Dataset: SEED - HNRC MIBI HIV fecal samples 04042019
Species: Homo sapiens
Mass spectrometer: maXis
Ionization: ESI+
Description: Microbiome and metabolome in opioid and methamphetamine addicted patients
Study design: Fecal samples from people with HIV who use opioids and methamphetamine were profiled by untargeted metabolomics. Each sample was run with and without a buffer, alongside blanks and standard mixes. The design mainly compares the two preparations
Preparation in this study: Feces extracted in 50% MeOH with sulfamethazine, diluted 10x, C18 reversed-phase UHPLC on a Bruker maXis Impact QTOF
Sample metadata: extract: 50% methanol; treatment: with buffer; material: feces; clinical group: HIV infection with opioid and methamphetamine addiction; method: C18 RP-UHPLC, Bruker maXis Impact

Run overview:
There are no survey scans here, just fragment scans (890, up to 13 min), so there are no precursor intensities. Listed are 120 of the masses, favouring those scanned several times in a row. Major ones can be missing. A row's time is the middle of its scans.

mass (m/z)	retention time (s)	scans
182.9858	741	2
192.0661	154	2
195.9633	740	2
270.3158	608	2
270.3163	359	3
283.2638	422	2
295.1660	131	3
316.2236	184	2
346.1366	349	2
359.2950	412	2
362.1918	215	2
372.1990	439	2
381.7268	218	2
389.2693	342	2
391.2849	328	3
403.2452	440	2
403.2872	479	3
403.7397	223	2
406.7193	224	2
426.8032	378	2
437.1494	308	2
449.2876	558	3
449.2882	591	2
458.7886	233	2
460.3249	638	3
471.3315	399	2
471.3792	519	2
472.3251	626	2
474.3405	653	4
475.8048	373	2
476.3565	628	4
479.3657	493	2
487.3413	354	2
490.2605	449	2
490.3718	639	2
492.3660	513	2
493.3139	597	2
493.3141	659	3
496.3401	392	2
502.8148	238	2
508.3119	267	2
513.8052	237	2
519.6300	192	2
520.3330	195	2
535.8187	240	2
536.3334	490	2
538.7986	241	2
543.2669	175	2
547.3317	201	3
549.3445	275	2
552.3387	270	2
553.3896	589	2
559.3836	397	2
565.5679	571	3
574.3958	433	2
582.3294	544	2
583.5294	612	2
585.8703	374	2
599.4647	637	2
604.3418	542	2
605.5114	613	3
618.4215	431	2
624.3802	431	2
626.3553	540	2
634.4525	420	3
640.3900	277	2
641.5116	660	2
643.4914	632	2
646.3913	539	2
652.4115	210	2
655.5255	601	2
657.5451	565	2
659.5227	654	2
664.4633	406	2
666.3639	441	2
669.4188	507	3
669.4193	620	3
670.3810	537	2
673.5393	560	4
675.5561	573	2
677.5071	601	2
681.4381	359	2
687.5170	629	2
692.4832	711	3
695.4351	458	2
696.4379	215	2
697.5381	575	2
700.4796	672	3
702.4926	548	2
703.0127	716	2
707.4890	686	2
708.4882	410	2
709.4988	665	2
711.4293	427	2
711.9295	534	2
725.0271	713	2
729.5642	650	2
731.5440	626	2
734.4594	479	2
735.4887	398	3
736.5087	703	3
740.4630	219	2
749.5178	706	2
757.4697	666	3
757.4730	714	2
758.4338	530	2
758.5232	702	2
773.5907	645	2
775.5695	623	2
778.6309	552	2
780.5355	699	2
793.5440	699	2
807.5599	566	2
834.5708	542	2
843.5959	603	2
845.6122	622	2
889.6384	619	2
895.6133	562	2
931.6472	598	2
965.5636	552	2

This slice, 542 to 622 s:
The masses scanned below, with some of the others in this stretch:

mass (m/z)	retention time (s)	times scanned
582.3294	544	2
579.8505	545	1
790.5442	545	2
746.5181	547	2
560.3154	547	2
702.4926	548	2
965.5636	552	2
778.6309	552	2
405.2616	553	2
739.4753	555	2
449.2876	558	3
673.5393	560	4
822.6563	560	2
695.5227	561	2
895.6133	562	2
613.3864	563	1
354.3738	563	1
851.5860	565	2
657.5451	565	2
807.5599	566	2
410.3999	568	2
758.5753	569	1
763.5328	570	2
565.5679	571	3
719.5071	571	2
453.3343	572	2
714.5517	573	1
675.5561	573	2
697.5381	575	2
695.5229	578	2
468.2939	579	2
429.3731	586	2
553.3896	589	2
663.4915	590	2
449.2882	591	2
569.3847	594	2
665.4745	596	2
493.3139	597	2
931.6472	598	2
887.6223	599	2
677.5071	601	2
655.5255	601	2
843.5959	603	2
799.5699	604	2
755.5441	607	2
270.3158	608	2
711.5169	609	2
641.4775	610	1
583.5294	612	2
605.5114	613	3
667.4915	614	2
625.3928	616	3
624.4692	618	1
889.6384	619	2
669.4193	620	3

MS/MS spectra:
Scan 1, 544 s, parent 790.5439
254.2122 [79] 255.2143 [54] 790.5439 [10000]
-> Ion formula probably C45H77NO8P+. A better scan would help confirm this.
Fragment ions: 254.2122 C15H28NO2+; 790.5439 precursor
Structure candidates for C45H76NO8P [M+H]+, most likely first: CCC=CCC=CCC=CCC=CCCCCC(=O)OCC(O)COP(=O)(O)OCCNC(=O)CCCCCCCCC=CCC=CCC=CCCCCC, p=10%; something else, p=90%

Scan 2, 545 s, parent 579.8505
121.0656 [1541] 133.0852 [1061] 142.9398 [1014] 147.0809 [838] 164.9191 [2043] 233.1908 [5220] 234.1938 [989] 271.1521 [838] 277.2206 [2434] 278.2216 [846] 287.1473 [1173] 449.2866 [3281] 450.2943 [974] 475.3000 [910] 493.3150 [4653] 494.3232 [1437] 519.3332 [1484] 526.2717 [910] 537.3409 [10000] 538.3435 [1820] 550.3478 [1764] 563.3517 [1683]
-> Fragments with one fitting formula: 121.0656 C8H9O+. No formula scored well. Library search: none.

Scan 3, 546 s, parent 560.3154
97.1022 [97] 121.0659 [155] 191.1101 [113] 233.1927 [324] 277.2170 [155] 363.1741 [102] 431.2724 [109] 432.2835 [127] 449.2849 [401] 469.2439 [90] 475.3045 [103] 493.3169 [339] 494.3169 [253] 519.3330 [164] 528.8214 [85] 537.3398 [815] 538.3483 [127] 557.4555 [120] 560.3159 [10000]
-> Neutral losses: C5H7NO3 to 431.2724. Fragments with one fitting formula: 121.0659 C8H9O+, 97.1022 C7H13+. No formula scored well. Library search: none.

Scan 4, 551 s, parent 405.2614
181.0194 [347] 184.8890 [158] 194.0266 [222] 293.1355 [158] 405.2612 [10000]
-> Ion formula probably C22H38NaO5+.

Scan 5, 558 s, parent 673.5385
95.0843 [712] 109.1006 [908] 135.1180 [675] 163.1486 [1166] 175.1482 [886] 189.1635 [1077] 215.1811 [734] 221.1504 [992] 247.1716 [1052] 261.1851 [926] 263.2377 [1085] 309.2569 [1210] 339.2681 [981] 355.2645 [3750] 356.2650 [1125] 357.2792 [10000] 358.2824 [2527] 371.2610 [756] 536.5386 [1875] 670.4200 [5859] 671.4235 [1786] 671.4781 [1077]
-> Likely CCCCCCCCC=CCCCCCCCC(=O)OC1CCC2(C)C(C1)CC(O)C1C2CC(O)C2(C)C(C(C)CCC(=O)O)CCC12 or a close isomer (C42H72O6, [M+H]+). A better scan would help confirm this.
Fragment ions: 109.1006 C8H13+; 135.1180 C10H15+; 163.1486 C12H19+; 175.1482 C13H19+; 189.1635 C14H21+; 215.1811 C16H23+; 261.1851 C17H25O2+; 263.2377 C18H31O+; 339.2681 C24H35O+; 355.2645 C24H35O2+; 357.2792 C24H37O2+; 371.2610 C24H35O3+

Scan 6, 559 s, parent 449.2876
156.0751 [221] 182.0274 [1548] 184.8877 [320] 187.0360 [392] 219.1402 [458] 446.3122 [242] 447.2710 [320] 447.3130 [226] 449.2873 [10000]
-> Ion formula C24H42NaO6+; adduct and structure open. Another ion of the same compound would help confirm this.

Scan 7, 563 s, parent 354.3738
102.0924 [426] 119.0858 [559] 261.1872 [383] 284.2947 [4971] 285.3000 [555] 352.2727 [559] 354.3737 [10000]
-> Ion C23H48NO+, likely [M+H]+ of C23H47NO; structure open.
Fragment ions: 102.0924 C5H12NO+; 284.2947 C18H38NO+ (C5H10 lost); 354.3737 precursor
Structure candidates for C23H47NO [M+H]+, most likely first: amylamine-C18:0, CCCCCCCCCCCCCCCCCC(=O)NCCCCC, p=11%; N-(3-methylbutyl)octadecanamide, CCCCCCCCCCCCCCCCCC(=O)NCCC(C)C, p=7%; N-pentan-3-yloctadecanamide, CCCCCCCCCCCCCCCCCC(=O)NC(CC)CC, p=6%; something else, p=76%

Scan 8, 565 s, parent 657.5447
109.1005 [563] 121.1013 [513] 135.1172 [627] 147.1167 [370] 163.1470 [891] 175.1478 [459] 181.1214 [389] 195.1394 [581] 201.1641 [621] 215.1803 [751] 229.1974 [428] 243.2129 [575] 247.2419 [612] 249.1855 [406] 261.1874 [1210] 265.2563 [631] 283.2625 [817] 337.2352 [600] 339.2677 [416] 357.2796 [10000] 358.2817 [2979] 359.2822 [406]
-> Ion C42H73O5+, likely [M+H]+ of C42H72O5; structure open.
Fragment ions: 121.1013 C9H13+; 135.1172 C10H15+; 175.1478 C13H19+; 195.1394 C12H19O2+; 201.1641 C15H21+; 215.1803 C16H23+; 243.2129 C18H27+; 247.2419 C18H31+; 249.1855 C16H25O2+; 339.2677 C24H35O+; 357.2796 C24H37O2+

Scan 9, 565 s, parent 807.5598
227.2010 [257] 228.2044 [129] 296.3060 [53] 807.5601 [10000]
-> [M+Na]+ of C44H80O11; a weak lead is CCCCCCCCCCCC(=O)OCCOCCOCCOCCOCCOCCOCCOCCOCCOc1ccc(CCCCCCCC)cc1 or something close to it. Another ion of the same compound would help confirm this.
Fragment ions: 227.2010 C14H27O2+; 807.5601 precursor

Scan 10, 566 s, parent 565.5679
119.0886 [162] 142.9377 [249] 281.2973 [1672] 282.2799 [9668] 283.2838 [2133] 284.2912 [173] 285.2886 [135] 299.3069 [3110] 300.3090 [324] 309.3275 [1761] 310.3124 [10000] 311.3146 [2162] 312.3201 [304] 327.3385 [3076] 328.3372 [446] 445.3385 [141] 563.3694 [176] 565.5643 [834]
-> Likely N-[2-(hexadecanoylamino)ethyl]octadecanamide, CCCCCCCCCCCCCCCCCC(=O)NCCNC(=O)CCCCCCCCCCCCCCC or a close isomer (C36H72N2O2, [M+H]+). Class: Fatty Acyls.
Fragment ions: 281.2973 C18H37N2+; 282.2799 C18H36NO+; 299.3069 C18H39N2O+; 309.3275 C20H41N2+; 310.3124 C20H40NO+; 327.3385 C20H43N2O+; 565.5643 precursor

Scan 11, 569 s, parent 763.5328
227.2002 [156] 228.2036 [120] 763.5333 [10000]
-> Likely CCCCCCCCCCCC(=O)OCCOCCOCCOCCOCCOCCOCCOCCOc1ccc(CCCCCCCC)cc1 or a close isomer (C42H76O10, [M+Na]+). Class: Benzene and substituted derivatives. Another ion of the same compound would help confirm this.
Fragment ions: 227.2002 C14H27O2+; 763.5333 precursor

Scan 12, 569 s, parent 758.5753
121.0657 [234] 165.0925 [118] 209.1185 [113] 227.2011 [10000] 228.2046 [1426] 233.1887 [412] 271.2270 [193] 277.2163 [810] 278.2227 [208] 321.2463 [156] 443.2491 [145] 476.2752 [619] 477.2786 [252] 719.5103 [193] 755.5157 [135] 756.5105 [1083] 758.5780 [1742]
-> Elutes with scan 11, and together they fit one molecule, C42H76O10, as [M+Na]+ there and [M+NH4]+ here. Likely CCCCCCCCCCCC(=O)OCCOCCOCCOCCOCCOCCOCCOCCOc1ccc(CCCCCCCC)cc1 or a close isomer (C42H76O10, [M+NH4]+).
Fragment ions: 227.2011 C14H27O2+; 277.2163 C18H29O2+; 758.5780 precursor

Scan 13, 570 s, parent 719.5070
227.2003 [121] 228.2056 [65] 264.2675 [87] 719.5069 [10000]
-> Ion formula C40H72NaO9+; adduct and structure open. Another ion of the same compound would help confirm this.

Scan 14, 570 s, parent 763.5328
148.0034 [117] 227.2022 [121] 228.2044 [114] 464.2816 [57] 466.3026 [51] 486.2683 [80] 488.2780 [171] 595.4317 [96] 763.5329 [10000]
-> Ion formula C42H76NaO10+; adduct and structure open. Another ion of the same compound would help confirm this.

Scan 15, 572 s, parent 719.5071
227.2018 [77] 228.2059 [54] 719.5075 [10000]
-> [M+Na]+ of C40H72O9; a weak lead is CCCCCCCCCCCC(=O)OCCOCCOCCOCCOCCOCCOCCOc1ccc(CCCCCCCC)cc1 or something close to it. Another ion of the same compound would help confirm this.
Fragment ions: 227.2018 C14H27O2+; 719.5075 precursor

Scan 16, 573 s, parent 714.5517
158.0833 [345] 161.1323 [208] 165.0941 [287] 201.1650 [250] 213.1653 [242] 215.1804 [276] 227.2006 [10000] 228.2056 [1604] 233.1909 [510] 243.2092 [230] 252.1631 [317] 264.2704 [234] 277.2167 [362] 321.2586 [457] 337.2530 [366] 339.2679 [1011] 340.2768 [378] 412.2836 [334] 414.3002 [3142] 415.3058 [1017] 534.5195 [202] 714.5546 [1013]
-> Comes out with scan 15, and together they fit one molecule, C40H72O9, as [M+Na]+ there and [M+NH4]+ here. [M+NH4]+ of C40H72O9; a weak lead is CCCCCCCCCCCC(=O)OCCOCCOCCOCCOCCOCCOCCOc1ccc(CCCCCCCC)cc1 or something close to it. Class: Benzene and substituted derivatives.
Fragment ions: 227.2006 C14H27O2+; 233.1909 C16H25O+; 321.2586 C24H33+; 339.2679 C24H35O+; 714.5546 precursor

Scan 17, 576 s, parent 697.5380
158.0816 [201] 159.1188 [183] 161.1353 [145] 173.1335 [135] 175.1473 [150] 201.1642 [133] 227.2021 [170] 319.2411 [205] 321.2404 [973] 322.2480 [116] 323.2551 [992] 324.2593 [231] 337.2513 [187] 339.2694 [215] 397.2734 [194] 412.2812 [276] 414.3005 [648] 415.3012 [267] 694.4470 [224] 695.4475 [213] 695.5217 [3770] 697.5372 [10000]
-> Ion formula probably C42H74NaO6+.

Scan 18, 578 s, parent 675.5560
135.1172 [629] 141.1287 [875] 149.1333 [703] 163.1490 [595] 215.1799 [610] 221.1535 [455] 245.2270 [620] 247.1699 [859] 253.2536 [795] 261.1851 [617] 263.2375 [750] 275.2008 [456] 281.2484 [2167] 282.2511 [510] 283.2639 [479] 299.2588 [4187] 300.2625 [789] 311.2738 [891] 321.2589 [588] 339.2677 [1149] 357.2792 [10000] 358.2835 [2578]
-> Ion C42H75O6+, likely [M+H]+ of C42H74O6; structure open. A better scan would help confirm this.
Fragment ions: 135.1172 C10H15+; 141.1287 C9H17O+; 149.1333 C11H17+; 163.1490 C12H19+; 215.1799 C16H23+; 221.1535 C14H21O2+; 245.2270 C18H29+; 247.1699 C16H23O2+; 253.2536 C17H33O+; 261.1851 C17H25O2+; 263.2375 C18H31O+; 275.2008 C18H27O2+; 281.2484 C18H33O2+; 283.2639 C18H35O2+; 299.2588 C18H35O3+; 311.2738 C23H35+; 321.2589 C24H33+; 339.2677 C24H35O+; 357.2792 C24H37O2+
Structure candidates for C42H74O6 [M+H]+, most likely first: CCCCCCC(O)CCCCCCCCCCC(=O)OC1CCC2(C)C(C1)CC(O)C1C2CCC2(C)C(C(C)CCC(=O)O)CCC12 (in silico), p=11%; CCCCCCCCCCCCCCCCCC(=O)OC1CCC2(C)C(C1)CC(O)C1C2CC(O)C2(C)C(C(C)CCC(=O)O)CCC12, p=4%; something else, p=85%

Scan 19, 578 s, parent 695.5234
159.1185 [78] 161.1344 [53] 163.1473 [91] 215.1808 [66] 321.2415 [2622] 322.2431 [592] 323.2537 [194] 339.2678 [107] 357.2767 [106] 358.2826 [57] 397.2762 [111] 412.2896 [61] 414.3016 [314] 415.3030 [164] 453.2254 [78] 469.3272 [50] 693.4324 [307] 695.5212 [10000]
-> Likely CCCCCCCCC=CCCCCCCCC(=O)OC1CCC2(C)C(C1)CC(O)C1C2CC(O)C2(C)C(C(C)CCC(=O)O)CCC12 or a close isomer (C42H72O6, [M+Na]+). Another ion of the same compound would help confirm this.
Fragment ions: 321.2415 C18H34NaO3+; 357.2767 C22H38NaO2+; 397.2762 C26H37O3+; 415.3030 C21H44NaO6+; 695.5212 precursor

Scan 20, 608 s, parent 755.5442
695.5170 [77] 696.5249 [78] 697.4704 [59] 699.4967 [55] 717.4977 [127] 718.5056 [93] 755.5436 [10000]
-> Ion formula probably C44H76NaO8+.

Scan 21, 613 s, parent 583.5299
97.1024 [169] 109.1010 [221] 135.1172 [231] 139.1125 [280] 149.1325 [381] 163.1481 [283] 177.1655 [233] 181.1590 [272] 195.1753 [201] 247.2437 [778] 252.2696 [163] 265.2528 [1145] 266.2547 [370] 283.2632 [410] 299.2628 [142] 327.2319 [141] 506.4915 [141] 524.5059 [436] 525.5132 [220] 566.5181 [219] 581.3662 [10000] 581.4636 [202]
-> Ion C36H71O5+, likely [M+H]+ of C36H70O5; structure open. Some main peaks are unassigned, so the spectrum may be mixed.

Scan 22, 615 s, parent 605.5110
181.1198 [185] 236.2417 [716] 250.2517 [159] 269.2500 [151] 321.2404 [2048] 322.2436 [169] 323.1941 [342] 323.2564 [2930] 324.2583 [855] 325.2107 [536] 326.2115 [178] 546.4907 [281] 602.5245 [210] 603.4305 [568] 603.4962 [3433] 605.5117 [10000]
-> Appears at about the same time as scan 21, and the two masses fit one molecule, C36H70O5, as [M+H]+ there and [M+Na]+ here. That would make the ion C36H70NaO5+.

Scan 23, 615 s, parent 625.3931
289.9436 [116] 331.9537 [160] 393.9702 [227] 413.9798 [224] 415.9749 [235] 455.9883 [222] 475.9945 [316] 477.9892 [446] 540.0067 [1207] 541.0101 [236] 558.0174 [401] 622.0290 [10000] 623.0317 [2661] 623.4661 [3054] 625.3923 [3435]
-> Ion formula probably C32H58NaO10+. Another ion of the same compound would help confirm this. Some main peaks are unassigned, so the spectrum may be mixed.

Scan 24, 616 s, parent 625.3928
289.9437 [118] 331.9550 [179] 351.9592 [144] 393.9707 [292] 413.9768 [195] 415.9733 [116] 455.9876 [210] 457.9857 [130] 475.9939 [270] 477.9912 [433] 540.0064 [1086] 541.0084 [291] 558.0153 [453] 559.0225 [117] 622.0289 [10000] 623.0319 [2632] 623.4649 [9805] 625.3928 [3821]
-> Ion formula probably C32H58NaO10+. Another ion of the same compound would help confirm this. Some main peaks are unassigned, so the spectrum may be mixed.

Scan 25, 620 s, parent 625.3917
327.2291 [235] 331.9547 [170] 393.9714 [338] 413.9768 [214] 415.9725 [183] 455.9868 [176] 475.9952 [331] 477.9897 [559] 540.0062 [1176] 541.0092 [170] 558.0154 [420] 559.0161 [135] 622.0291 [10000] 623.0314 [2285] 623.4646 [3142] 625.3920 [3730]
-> Ion formula probably C32H58NaO10+. Another ion of the same compound would help confirm this. Some main peaks are unassigned, so the spectrum may be mixed.

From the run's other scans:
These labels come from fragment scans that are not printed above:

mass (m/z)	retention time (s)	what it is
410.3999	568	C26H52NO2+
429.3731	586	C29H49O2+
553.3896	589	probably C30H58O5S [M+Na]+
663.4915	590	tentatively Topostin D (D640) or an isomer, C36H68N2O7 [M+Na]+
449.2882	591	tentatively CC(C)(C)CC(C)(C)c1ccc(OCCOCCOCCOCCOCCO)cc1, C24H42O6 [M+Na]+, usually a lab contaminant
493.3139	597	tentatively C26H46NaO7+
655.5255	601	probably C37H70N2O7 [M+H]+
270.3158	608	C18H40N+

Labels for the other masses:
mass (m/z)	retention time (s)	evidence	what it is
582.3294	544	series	likely a PEG-type polymer or detergent, one of a series 44.026 Da apart in neutral mass
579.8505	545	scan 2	unassigned
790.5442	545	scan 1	tentatively C45H77NO8P+
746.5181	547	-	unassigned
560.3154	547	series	likely a PEG-type polymer or detergent, one of a series 44.026 Da apart in neutral mass
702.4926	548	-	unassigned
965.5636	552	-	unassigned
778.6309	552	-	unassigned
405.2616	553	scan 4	tentatively C22H38NaO5+
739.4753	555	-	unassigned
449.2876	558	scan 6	probably C24H42NaO6+
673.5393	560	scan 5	likely CCCCCCCCC=CCCCCCCCC(=O)OC1CCC2(C)C(C1)CC(O)C1C2CC(O)C2(C)C(C(C)CCC(=O)O)CCC12 or an isomer, C42H72O6 [M+H]+
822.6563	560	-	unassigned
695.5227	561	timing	probably [M+Na]+ of the molecule that gives 673.5393 (C42H72O6)
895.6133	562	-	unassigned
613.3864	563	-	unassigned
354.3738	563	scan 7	probably C23H47NO [M+H]+
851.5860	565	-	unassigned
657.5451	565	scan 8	probably C42H72O5 [M+H]+
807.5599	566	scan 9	tentatively CCCCCCCCCCCC(=O)OCCOCCOCCOCCOCCOCCOCCOCCOCCOc1ccc(CCCCCCCC)cc1 or an isomer, C44H80O11 [M+Na]+, usually a lab contaminant
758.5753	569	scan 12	likely CCCCCCCCCCCC(=O)OCCOCCOCCOCCOCCOCCOCCOCCOc1ccc(CCCCCCCC)cc1 or an isomer, C42H76O10 [M+NH4]+, usually a lab contaminant
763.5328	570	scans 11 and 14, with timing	probably [M+Na]+ of the molecule that gives 758.5753 (C42H76O10), usually a lab contaminant
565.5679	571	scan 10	likely N-[2-(hexadecanoylamino)ethyl]octadecanamide or an isomer, C36H72N2O2 [M+H]+, usually a lab contaminant
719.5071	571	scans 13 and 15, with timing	probably [M+Na]+ of the molecule that gives 714.5517 (C40H72O9), usually a lab contaminant
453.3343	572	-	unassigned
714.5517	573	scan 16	tentatively CCCCCCCCCCCC(=O)OCCOCCOCCOCCOCCOCCOCCOc1ccc(CCCCCCCC)cc1 or an isomer, C40H72O9 [M+NH4]+, usually a lab contaminant
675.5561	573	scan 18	probably C42H74O6 [M+H]+
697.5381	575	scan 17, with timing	probably [M+Na]+ of the molecule that gives 675.5561 (C42H74O6)
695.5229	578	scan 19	likely CCCCCCCCC=CCCCCCCCC(=O)OC1CCC2(C)C(C1)CC(O)C1C2CC(O)C2(C)C(C(C)CCC(=O)O)CCC12 or an isomer, C42H72O6 [M+Na]+
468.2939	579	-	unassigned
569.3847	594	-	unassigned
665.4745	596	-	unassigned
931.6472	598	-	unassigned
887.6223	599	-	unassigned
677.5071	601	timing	probably [M+Na]+ of the molecule that gives 655.5255 (C37H70N2O7)
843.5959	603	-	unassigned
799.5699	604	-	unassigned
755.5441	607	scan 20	tentatively C44H76NaO8+
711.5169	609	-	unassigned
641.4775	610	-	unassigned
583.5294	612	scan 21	probably C36H70O5 [M+H]+ (the spectrum may be mixed)
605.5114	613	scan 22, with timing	probably [M+Na]+ of the molecule that gives 583.5294 (C36H70O5)
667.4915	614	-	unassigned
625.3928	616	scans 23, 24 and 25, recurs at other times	tentatively C32H58NaO10+ (the spectrum may be mixed) (perhaps background, or a peak's tail)
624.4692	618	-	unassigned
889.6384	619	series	likely a PEG-type polymer or detergent, one of a series 44.026 Da apart in neutral mass
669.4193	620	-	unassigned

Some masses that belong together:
- At 560 s, 2 masses probably come from one molecule, likely CCCCCCCCC=CCCCCCCCC(=O)OC1CCC2(C)C(C1)CC(O)C1C2CC(O)C2(C)C(C(C)CCC(=O)O)CCC12 or an isomer (C42H72O6): 673.5393 [M+H]+ and 695.5227 [M+Na]+.
- At 569 s, 2 masses probably come from one molecule, likely CCCCCCCCCCCC(=O)OCCOCCOCCOCCOCCOCCOCCOCCOc1ccc(CCCCCCCC)cc1 or an isomer (C42H76O10), usually a lab contaminant: 758.5753 [M+NH4]+ and 763.5328 [M+Na]+.
- At 573 s, 2 masses probably come from one molecule, tentatively CCCCCCCCCCCC(=O)OCCOCCOCCOCCOCCOCCOCCOc1ccc(CCCCCCCC)cc1 or an isomer (C40H72O9), usually a lab contaminant: 714.5517 [M+NH4]+ and 719.5071 [M+Na]+.
- At 573 s, 2 masses probably come from one molecule, C42H74O6: 675.5561 [M+H]+ and 697.5381 [M+Na]+.
- At 601 s, 2 masses probably come from one molecule, C37H70N2O7: 655.5255 [M+H]+ and 677.5071 [M+Na]+.
- At 612 s, 2 masses probably come from one molecule, C36H70O5: 583.5294 [M+H]+ and 605.5114 [M+Na]+.